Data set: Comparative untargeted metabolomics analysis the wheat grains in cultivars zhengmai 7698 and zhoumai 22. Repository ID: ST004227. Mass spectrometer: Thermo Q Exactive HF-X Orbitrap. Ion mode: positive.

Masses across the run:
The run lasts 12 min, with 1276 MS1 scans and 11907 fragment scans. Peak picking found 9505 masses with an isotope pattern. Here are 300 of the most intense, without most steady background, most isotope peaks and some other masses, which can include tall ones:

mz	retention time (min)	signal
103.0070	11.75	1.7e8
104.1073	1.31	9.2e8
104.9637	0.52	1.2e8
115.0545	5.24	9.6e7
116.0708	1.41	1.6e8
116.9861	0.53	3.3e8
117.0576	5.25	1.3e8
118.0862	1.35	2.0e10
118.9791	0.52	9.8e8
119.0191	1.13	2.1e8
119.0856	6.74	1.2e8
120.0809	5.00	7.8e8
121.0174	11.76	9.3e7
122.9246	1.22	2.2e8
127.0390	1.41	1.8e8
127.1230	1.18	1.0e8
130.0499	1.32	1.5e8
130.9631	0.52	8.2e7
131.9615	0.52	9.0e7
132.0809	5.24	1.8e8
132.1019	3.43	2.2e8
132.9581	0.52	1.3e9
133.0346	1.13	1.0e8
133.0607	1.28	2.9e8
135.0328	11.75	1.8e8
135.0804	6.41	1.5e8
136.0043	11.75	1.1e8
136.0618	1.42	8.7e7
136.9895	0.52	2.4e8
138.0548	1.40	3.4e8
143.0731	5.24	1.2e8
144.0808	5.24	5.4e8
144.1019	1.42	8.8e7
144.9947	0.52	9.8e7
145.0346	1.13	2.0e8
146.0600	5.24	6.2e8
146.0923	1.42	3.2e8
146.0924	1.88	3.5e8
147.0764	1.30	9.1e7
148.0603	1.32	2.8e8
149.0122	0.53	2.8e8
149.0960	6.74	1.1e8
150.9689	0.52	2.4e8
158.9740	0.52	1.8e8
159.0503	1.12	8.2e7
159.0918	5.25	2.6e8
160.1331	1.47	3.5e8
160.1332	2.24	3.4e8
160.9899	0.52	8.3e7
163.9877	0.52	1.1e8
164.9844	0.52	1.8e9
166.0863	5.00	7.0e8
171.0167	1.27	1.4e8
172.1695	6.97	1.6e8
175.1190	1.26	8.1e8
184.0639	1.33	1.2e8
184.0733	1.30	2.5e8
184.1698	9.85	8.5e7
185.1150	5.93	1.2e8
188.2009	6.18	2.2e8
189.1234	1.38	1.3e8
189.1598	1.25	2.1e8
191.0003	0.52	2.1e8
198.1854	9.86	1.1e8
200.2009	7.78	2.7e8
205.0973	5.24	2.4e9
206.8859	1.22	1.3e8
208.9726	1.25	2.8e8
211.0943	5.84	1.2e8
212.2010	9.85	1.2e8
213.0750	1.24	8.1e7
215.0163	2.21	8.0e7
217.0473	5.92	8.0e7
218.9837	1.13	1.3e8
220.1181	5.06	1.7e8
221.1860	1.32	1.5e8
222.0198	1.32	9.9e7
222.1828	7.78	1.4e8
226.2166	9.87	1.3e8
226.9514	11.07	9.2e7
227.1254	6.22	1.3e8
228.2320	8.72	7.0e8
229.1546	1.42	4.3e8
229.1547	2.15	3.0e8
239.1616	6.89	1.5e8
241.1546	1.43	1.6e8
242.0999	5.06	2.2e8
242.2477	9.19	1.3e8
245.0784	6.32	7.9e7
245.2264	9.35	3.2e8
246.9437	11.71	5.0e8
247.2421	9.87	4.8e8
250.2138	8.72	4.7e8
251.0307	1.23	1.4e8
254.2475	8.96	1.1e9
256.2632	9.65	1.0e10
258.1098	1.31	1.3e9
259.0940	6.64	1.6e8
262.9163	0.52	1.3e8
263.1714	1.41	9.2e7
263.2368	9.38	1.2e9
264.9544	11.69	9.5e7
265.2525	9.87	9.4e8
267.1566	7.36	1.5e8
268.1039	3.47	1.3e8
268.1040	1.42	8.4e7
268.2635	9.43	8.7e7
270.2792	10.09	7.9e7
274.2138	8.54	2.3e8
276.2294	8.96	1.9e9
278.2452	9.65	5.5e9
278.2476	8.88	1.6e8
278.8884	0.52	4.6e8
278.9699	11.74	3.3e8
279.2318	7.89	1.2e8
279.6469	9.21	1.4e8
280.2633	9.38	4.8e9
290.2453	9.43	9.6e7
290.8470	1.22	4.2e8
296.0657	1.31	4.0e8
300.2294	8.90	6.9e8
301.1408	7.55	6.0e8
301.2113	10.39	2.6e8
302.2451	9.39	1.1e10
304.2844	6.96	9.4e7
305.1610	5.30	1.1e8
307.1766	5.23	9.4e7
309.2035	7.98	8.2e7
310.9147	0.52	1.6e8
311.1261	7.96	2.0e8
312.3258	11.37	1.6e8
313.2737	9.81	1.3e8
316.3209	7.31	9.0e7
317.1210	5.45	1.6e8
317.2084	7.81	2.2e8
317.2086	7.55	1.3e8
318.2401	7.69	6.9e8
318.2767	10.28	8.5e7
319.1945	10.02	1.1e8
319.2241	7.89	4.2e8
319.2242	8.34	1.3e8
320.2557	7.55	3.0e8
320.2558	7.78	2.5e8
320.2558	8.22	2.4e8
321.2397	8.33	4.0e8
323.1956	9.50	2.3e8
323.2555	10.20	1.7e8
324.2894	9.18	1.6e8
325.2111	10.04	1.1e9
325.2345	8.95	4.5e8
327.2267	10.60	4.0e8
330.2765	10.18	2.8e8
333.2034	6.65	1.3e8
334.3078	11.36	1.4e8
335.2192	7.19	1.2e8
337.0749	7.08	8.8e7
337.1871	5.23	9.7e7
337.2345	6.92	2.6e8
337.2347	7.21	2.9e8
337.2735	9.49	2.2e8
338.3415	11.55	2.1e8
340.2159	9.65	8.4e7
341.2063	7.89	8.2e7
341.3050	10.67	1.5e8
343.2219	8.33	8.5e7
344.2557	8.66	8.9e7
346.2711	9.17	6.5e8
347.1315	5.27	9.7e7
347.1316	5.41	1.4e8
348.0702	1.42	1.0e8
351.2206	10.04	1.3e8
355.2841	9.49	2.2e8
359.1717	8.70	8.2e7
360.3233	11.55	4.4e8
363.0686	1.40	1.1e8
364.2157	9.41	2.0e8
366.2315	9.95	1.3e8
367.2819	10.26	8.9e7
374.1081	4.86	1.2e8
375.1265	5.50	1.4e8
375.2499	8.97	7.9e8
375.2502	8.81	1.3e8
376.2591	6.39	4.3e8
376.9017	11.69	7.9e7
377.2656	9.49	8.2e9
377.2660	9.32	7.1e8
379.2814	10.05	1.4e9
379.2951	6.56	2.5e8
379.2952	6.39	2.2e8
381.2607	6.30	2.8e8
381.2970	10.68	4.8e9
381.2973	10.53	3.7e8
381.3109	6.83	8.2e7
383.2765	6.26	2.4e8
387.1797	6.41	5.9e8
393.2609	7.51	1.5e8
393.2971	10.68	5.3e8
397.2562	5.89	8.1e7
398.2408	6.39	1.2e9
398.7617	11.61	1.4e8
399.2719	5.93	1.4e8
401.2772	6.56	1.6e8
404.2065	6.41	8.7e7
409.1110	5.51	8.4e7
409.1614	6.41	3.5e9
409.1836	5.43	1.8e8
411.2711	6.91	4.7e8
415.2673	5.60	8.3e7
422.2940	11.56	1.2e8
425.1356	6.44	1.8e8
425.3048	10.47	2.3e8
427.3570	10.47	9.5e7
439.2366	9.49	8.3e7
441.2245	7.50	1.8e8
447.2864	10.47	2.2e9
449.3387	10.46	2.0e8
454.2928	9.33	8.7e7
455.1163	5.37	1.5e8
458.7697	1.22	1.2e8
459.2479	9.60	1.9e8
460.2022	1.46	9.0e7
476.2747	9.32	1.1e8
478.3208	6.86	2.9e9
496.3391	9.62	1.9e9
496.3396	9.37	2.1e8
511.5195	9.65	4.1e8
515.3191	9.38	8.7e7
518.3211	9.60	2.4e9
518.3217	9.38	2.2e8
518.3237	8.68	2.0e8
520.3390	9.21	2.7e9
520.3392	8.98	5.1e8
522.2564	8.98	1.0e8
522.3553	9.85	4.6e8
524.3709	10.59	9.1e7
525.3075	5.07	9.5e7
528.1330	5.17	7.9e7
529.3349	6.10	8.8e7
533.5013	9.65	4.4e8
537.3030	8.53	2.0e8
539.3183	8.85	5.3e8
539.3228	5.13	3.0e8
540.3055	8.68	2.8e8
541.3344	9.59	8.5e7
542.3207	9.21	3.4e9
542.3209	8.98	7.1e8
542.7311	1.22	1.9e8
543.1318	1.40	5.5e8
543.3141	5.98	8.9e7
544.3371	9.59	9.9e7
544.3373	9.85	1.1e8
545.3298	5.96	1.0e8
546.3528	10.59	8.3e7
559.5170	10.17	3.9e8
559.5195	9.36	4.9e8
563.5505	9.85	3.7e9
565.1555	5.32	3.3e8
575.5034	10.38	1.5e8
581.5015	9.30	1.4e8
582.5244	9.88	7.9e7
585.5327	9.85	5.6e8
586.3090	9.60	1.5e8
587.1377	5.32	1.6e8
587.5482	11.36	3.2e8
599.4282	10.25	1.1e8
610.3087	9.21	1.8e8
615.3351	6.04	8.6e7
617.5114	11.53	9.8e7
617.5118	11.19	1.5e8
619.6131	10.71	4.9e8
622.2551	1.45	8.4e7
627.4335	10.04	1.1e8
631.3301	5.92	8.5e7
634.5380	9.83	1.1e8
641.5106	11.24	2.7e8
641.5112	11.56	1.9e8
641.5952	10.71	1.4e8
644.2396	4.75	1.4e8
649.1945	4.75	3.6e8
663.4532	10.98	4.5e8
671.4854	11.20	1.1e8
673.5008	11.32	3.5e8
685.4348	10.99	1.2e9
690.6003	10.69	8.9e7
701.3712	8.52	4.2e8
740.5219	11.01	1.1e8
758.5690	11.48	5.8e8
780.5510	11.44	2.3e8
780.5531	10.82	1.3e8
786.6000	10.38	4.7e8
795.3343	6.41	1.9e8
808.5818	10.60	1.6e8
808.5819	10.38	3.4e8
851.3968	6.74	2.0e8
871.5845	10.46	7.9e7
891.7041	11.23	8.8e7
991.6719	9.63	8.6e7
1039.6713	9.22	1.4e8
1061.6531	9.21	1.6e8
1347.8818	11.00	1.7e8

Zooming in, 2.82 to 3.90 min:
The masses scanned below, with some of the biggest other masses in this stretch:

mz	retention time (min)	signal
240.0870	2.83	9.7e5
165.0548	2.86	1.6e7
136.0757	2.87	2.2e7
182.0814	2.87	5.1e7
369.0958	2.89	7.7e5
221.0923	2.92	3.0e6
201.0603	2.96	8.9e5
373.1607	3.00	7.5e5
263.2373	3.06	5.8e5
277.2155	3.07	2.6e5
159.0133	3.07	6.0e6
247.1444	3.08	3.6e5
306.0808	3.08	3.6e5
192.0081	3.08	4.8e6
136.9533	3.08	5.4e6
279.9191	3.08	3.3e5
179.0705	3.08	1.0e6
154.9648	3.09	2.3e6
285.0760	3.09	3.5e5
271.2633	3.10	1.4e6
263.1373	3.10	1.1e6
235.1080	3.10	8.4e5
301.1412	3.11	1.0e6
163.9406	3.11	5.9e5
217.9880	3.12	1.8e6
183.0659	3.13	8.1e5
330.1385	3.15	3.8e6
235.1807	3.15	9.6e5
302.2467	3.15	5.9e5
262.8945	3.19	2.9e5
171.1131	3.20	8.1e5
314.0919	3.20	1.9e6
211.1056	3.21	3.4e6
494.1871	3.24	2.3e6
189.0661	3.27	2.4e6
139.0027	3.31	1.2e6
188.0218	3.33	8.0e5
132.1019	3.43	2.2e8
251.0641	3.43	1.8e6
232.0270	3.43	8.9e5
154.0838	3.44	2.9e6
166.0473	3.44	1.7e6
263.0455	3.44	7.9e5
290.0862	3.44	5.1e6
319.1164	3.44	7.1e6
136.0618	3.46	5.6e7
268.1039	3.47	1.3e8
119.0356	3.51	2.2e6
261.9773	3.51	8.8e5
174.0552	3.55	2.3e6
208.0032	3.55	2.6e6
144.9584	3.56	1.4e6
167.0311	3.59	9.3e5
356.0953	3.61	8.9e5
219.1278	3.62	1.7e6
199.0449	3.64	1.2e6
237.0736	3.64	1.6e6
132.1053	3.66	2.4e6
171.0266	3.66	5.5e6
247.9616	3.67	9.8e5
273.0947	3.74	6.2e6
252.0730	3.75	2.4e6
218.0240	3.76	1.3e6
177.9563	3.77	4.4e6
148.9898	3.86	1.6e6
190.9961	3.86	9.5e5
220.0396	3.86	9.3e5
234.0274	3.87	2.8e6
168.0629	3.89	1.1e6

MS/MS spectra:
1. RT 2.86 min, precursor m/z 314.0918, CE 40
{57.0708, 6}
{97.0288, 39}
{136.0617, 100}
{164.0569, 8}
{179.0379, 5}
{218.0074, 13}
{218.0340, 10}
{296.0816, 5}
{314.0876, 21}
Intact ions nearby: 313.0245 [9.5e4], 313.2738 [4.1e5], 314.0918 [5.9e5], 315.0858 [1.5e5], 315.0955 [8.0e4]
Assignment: Fragments: 296.0816 C11H14N5O3S+, 218.0340 C5H8N5O3S+, 179.0379 C6H11O4S+, 164.0569 C6H6N5O+, 97.0288 C5H5O2+, 57.0708 C4H9+. Likely 5'-Deoxy-5'-(methylsulfinyl)adenosine, C[S+]([O-])CC1OC(n2cnc3c(N)ncnc32)C(O)C1O (C11H15N5O4S, [M+H]+). Confidence 0.71. Class: 5'-deoxyribonucleosides.
Possible structures for C11H15N5O4S [M+H]+ (probability):
- 5'-Deoxy-5'-(methylsulfinyl)adenosine, C[S+]([O-])CC1OC(n2cnc3c(N)ncnc32)C(O)C1O (71%)
- none of these (29%)

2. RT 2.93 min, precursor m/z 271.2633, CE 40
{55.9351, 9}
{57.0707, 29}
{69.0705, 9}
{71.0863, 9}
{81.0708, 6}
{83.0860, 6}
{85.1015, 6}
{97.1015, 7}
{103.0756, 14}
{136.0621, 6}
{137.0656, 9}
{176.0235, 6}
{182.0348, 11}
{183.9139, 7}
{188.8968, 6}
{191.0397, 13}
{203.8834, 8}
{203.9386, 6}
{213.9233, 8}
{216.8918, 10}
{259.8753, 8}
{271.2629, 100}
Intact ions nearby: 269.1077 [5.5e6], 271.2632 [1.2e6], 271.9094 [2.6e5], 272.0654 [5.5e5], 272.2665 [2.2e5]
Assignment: Peaks explained: 103.0756 C5H11O2+, 69.0705 C5H9+, 57.0707 C4H9+. C17H35O2+; most likely C17H34O2 as [M+H]+. No structure assigned.

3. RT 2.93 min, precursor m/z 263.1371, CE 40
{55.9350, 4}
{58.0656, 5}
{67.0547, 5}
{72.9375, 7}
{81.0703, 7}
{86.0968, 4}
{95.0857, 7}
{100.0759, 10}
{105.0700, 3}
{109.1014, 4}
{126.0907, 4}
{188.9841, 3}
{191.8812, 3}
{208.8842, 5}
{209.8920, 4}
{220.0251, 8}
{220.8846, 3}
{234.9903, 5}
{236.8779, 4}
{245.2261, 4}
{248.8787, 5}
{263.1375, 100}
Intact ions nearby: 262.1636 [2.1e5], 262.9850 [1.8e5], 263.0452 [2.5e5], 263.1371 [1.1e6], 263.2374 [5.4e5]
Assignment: Composition C12H20N2NaO3+; not identified further. This ion alone may not settle the call. The spectrum may be mixed.

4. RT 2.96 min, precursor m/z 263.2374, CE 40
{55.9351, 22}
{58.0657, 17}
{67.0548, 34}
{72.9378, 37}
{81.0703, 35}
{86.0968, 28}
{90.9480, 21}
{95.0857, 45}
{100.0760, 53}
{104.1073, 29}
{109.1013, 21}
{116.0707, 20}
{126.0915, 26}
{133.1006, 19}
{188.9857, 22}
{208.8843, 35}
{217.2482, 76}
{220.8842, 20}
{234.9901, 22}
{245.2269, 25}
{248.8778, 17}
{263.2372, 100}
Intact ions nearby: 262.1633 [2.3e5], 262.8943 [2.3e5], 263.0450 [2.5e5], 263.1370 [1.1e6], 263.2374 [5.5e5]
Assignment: Losses from the precursor: H2O to 245.2269. Fragments with one fitting formula: 109.1013 C8H13+, 95.0857 C7H11+, 81.0703 C6H9+, 67.0548 C5H7+, 58.0657 C3H8N+. No confident formula. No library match. The spectrum may be mixed.

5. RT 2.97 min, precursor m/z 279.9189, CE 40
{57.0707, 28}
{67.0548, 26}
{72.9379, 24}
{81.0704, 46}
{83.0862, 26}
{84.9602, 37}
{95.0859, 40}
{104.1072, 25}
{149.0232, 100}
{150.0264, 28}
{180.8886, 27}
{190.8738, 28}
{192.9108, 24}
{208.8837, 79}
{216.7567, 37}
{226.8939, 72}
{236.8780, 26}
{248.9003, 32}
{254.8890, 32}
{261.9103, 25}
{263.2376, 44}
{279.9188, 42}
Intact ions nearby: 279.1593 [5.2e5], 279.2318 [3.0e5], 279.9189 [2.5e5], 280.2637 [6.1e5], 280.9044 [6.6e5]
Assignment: Fragments with one fitting formula: 67.0548 C5H7+, 57.0707 C4H9+. No confident formula. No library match. The spectrum may be mixed.

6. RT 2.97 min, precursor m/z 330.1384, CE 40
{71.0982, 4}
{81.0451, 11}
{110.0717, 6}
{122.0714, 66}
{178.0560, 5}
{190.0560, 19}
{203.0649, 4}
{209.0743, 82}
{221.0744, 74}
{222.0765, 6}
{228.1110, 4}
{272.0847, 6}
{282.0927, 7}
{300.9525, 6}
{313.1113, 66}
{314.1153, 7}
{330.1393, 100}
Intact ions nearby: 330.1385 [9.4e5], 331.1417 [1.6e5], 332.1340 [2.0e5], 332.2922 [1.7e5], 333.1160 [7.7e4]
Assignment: Ranked ion formulas (unconfirmed): C16H20N5OS+ 0.51. If right, neutral C16H19N5OS, [M+H]+. Under C16H20N5OS+: peaks explained: 221.0744 C11H13N2OS+, 209.0743 C10H13N2OS+, 122.0714 C6H8N3+. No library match.

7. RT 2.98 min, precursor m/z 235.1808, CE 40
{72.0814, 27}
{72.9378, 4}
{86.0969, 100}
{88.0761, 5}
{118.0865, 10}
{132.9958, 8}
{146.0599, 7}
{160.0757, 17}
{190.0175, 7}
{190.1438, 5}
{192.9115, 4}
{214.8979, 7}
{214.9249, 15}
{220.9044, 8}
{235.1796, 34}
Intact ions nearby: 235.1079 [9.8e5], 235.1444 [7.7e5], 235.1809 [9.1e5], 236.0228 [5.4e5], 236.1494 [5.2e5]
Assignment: Fragment formulas: 86.0969 C5H12N+, 72.0814 C4H10N+. C14H23N2O+; most likely C14H22N2O as [M+H]+. No structure assigned. Confidence 0.89. Class: Carboxylic acids and derivatives. The spectrum may be mixed.

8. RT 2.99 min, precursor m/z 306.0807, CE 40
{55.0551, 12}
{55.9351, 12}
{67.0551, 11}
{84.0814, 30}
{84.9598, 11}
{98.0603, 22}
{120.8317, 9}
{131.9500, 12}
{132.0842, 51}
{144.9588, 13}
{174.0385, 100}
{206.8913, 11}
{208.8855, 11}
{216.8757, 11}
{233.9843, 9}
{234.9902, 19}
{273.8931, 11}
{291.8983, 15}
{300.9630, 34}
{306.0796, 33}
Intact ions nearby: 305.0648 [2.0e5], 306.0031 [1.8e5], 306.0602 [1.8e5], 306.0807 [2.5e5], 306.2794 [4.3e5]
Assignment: Losses from the precursor: C5H8O4 to 174.0385. Fragments with one fitting formula: 98.0603 C5H8NO+, 84.0814 C5H10N+, 67.0551 C5H7+, 55.0551 C4H7+. Commonly read as 84.0814 (lysine or pipecolate immonium), though other structures fit. No confident formula. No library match. The spectrum may be mixed.

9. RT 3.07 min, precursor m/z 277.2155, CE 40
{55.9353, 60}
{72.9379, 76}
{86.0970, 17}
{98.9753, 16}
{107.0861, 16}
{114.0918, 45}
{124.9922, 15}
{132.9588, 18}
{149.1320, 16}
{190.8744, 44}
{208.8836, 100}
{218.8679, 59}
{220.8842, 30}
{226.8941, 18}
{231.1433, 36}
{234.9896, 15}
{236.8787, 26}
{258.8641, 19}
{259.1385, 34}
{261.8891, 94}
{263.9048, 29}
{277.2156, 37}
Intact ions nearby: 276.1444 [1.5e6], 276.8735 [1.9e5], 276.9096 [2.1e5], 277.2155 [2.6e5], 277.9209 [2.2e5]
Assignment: Likely inorganic or metal-containing ion. Confidence 0.80. The spectrum may be mixed.

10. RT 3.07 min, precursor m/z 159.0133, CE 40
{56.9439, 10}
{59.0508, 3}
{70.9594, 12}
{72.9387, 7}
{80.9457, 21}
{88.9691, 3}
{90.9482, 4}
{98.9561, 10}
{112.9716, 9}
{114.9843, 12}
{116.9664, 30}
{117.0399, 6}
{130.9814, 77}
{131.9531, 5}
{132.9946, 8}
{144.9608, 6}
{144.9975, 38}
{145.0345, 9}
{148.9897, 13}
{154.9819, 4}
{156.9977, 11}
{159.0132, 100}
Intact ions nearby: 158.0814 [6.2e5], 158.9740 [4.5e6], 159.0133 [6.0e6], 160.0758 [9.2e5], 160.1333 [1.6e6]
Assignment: Likely inorganic or metal-containing ion. Confidence 0.80. The spectrum may be mixed.

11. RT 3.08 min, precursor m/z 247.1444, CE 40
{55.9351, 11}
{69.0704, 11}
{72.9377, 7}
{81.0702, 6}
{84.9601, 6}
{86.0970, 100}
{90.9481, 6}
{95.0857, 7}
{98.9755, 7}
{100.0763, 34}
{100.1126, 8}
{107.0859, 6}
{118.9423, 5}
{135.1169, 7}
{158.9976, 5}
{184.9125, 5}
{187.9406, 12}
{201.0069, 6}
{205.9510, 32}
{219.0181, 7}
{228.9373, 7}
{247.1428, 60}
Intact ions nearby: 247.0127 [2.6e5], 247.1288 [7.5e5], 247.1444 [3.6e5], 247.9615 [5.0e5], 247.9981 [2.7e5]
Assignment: Fragments with one fitting formula: 135.1169 C10H15+, 100.1126 C6H14N+, 100.0763 C5H10NO+, 86.0970 C5H12N+, 69.0704 C5H9+. Commonly read as 86.0970 (leucine or isoleucine immonium), though other structures fit. No confident formula. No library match. The spectrum may be mixed.

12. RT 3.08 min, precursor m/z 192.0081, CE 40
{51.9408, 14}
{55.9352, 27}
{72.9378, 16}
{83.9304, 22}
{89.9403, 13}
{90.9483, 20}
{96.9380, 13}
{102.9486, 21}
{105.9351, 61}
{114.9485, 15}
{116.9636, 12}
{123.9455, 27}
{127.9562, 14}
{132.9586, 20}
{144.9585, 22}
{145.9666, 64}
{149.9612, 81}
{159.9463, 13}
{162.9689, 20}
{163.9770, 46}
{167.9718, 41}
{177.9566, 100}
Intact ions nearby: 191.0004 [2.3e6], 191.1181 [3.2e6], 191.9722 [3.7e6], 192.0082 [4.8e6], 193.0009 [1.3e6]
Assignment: Likely inorganic or metal-containing ion. Confidence 0.80. The spectrum may be mixed.

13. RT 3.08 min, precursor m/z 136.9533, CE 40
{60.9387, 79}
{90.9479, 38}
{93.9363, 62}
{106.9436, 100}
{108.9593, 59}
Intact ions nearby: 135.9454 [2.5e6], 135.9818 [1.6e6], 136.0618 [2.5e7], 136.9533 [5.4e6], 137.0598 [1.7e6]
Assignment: Likely inorganic or metal-containing ion. Confidence 0.80. The spectrum may be mixed.

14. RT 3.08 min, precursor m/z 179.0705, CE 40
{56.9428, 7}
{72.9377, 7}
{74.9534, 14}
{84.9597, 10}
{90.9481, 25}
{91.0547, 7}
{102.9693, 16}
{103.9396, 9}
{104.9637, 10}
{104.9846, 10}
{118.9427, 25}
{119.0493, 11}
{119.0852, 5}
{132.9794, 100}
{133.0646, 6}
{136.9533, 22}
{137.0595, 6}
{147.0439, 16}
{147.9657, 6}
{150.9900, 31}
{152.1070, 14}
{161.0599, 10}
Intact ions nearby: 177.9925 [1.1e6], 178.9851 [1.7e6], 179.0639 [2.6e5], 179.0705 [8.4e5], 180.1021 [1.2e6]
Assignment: Tentative composition C10H11O3+. The call may need more than this one scan. Much of the strong signal is not assigned to this ion. The spectrum may be mixed.

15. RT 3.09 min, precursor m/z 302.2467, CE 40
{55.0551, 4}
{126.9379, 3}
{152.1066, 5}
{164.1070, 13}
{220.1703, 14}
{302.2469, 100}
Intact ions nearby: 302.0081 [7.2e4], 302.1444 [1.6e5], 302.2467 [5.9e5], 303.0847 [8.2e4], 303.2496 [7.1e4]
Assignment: Composition C20H32NO+; not identified further. This scan alone may not settle the call. Confidence 0.97.
Possible structures for C20H31NO [M+H]+ (probability):
- 3-(4-tert-butylphenyl)-N-cyclohexyl-N-methylpropanamide, CN(C(=O)CCc1ccc(C(C)(C)C)cc1)C1CCCCC1 (8%)
- CC(NC(=O)C(C)(C)c1ccc(C(C)(C)C)cc1)C1CCC1 (3%)
- none of these (89%)

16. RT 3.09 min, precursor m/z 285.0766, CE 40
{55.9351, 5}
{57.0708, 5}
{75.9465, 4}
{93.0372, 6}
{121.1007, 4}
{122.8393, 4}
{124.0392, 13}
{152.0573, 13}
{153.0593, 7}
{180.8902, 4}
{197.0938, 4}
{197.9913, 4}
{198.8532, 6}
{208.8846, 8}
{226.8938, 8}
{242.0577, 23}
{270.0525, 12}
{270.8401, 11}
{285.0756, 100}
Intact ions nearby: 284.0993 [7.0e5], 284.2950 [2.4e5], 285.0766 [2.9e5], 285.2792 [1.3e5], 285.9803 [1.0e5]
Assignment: Tentatively Acacetin, COc1ccc(-c2cc(=O)c3c(O)cc(O)cc3o2)cc1 or a related isomer (C16H12O5, [M+H]+). The spectrum may be mixed.

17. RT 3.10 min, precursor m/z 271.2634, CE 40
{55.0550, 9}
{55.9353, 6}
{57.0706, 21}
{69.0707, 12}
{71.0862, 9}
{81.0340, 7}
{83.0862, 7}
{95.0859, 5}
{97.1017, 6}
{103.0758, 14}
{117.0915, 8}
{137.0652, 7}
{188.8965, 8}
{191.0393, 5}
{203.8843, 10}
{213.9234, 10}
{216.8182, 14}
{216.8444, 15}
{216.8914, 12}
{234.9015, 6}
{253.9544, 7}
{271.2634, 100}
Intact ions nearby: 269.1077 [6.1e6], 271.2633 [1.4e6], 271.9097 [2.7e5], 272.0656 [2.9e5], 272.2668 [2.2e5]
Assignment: Peaks explained: 103.0758 C5H11O2+, 69.0707 C5H9+, 57.0706 C4H9+, 55.0550 C4H7+. C17H35O2+; most likely C17H34O2 as [M+H]+. No structure assigned.

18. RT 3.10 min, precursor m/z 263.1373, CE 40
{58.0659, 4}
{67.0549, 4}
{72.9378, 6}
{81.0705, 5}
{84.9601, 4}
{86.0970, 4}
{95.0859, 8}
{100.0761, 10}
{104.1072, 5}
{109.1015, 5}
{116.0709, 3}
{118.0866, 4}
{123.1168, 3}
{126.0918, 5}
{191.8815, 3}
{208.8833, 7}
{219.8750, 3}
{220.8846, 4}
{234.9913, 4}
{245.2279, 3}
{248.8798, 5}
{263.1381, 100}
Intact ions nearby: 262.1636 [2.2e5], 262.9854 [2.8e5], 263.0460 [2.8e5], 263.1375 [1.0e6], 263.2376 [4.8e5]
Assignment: Tentative composition C12H20N2NaO3+. Confidence 0.88. Class: Carboxylic acids and derivatives. This ion alone may not settle the call. The spectrum may be mixed.

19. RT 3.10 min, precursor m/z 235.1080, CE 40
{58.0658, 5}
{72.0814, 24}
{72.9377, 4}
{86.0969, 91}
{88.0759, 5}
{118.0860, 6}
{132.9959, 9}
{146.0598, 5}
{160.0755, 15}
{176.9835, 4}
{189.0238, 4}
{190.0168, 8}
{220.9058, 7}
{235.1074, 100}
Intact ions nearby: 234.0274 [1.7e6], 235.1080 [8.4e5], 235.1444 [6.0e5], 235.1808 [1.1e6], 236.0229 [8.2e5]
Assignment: Assigned ions: 160.0755 C10H10NO+, 146.0598 C9H8NO+, 88.0759 C4H10NO+, 72.0814 C4H10N+, 58.0658 C3H8N+. C12H15N2O3+; most likely C12H14N2O3 as [M+H]+. No structure assigned. The spectrum may be mixed.

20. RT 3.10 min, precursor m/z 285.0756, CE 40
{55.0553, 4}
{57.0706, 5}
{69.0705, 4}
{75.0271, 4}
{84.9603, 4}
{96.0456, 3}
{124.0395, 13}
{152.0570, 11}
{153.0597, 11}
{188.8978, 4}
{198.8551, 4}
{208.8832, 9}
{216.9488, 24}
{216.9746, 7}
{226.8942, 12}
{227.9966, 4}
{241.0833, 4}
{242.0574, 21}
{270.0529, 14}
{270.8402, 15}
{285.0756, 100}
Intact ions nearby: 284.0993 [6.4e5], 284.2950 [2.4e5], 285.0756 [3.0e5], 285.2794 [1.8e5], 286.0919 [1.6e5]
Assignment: Tentative composition C16H13O5+. The spectrum may be mixed.

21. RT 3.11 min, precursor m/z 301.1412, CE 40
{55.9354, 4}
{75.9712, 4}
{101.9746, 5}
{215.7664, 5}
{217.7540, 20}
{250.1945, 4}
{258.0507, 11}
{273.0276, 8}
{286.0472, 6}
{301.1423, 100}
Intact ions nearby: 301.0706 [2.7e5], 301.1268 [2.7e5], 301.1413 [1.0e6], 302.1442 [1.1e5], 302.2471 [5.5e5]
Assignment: Composition C16H22NaO4+; not identified further. This ion alone may not settle the call.

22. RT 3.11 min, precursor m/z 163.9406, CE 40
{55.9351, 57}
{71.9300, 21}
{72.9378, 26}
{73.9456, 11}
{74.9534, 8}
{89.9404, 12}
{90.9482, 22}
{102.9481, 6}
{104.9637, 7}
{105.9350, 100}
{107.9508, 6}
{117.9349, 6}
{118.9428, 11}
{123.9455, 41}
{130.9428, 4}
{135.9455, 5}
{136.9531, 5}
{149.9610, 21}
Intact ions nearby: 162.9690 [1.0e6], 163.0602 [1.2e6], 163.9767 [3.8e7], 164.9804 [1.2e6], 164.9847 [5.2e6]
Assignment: Likely inorganic or metal-containing ion. Confidence 0.80. The spectrum may be mixed.

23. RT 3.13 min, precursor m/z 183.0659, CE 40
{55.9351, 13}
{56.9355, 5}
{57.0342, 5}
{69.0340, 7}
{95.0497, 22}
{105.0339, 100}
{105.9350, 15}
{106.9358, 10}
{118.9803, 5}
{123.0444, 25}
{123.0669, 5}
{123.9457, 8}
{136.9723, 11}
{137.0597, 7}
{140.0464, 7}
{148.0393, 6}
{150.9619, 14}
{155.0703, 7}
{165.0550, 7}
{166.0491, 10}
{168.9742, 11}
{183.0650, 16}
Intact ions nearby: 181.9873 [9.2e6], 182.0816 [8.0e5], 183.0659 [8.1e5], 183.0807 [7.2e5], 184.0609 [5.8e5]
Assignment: Fragments: 123.0444 C7H7O2+, 105.0339 C7H5O+, 95.0497 C6H7O+. Composition C9H11O4+; not identified further. Confidence 0.92.

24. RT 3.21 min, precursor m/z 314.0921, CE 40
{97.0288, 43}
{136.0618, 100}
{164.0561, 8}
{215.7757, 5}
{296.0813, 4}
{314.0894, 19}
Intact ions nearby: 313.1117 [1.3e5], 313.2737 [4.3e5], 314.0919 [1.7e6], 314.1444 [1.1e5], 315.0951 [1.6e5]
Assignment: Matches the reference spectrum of 5'-Deoxy-5'-(methylsulfinyl)adenosine. Formula C11H15N5O4S, ion [M+H]+, structure CS(=O)CC1OC(n2cnc3c(N)ncnc32)C(O)C1O. A positional isomer or stereoisomer could give the same spectrum. (5'-deoxyribonucleosides)

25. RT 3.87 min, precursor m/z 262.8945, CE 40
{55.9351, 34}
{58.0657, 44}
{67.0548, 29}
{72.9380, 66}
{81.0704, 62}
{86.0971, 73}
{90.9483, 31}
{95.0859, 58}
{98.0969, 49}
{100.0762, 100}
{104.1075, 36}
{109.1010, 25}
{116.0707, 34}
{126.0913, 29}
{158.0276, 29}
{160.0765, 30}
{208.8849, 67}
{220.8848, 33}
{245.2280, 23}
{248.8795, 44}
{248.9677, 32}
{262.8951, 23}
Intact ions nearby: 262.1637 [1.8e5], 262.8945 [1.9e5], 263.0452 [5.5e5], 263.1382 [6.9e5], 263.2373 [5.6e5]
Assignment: Losses from the precursor: C2H2O to 220.8848. Fragments with one fitting formula: 58.0657 C3H8N+. No confident formula. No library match. The spectrum may be mixed.

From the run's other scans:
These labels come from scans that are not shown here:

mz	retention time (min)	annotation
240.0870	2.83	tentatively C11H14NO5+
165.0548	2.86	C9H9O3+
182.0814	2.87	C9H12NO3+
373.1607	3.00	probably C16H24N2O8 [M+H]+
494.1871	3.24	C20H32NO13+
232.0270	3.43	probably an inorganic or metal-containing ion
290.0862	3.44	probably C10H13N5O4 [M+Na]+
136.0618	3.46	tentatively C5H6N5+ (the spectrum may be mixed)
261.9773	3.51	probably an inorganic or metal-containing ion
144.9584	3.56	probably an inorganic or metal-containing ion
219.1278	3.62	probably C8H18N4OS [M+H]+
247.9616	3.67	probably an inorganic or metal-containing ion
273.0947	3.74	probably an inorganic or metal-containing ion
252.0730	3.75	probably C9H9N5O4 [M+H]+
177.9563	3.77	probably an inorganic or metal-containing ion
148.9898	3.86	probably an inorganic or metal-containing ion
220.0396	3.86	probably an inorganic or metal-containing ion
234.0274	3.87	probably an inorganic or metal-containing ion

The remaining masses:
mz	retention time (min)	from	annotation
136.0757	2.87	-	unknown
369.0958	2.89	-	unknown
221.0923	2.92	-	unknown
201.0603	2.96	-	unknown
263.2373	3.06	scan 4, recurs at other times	unknown (perhaps background, or a peak's tail)
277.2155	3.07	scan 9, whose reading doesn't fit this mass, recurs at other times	unknown (perhaps background, or a peak's tail)
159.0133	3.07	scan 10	probably an inorganic or metal-containing ion
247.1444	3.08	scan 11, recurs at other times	unknown (perhaps background, or a peak's tail)
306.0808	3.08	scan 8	unknown
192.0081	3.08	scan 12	probably an inorganic or metal-containing ion
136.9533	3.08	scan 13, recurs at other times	probably an inorganic or metal-containing ion (perhaps background, or a peak's tail)
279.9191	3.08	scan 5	unknown
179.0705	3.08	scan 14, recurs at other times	tentatively C10H11O3+ (the spectrum may be mixed) (perhaps background, or a peak's tail)
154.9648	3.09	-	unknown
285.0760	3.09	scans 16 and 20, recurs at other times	tentatively Acacetin or an isomer, C16H12O5 [M+H]+ (the spectrum may be mixed) (perhaps background, or a peak's tail)
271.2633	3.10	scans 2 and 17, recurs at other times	probably C17H34O2 [M+H]+ (perhaps background, or a peak's tail)
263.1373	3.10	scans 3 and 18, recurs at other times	probably C12H20N2NaO3+ (the spectrum may be mixed) (perhaps background, or a peak's tail)
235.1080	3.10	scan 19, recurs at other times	probably C12H14N2O3 [M+H]+ (the spectrum may be mixed) (perhaps background, or a peak's tail)
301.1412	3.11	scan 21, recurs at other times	probably C16H22NaO4+ (perhaps background, or a peak's tail)
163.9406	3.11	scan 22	probably an inorganic or metal-containing ion
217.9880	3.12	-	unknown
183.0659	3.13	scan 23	C9H11O4+
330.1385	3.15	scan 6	unknown
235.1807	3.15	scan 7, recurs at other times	probably C14H22N2O [M+H]+ (the spectrum may be mixed) (perhaps background, or a peak's tail)
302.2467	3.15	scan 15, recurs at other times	probably C20H32NO+ (perhaps background, or a peak's tail)
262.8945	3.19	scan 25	unknown
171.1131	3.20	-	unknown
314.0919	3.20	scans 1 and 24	likely 5'-Deoxy-5'-(methylsulfinyl)adenosine, C11H15N5O4S [M+H]+
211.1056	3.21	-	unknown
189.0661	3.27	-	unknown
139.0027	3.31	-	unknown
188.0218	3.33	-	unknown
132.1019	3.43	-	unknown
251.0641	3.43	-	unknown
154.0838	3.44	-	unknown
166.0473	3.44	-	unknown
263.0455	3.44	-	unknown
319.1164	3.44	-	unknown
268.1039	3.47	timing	probably [M+H]+ of the molecule that gives 290.0862 (C10H13N5O4)
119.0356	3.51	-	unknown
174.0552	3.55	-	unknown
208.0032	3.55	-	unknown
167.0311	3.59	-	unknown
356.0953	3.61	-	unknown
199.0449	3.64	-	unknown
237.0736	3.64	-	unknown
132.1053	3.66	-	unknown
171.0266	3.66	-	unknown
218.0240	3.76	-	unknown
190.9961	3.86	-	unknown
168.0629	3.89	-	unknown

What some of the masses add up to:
- At 3.44 min, 2 masses probably come from one molecule, C10H13N5O4: 290.0862 [M+Na]+ and 268.1039 [M+H]+.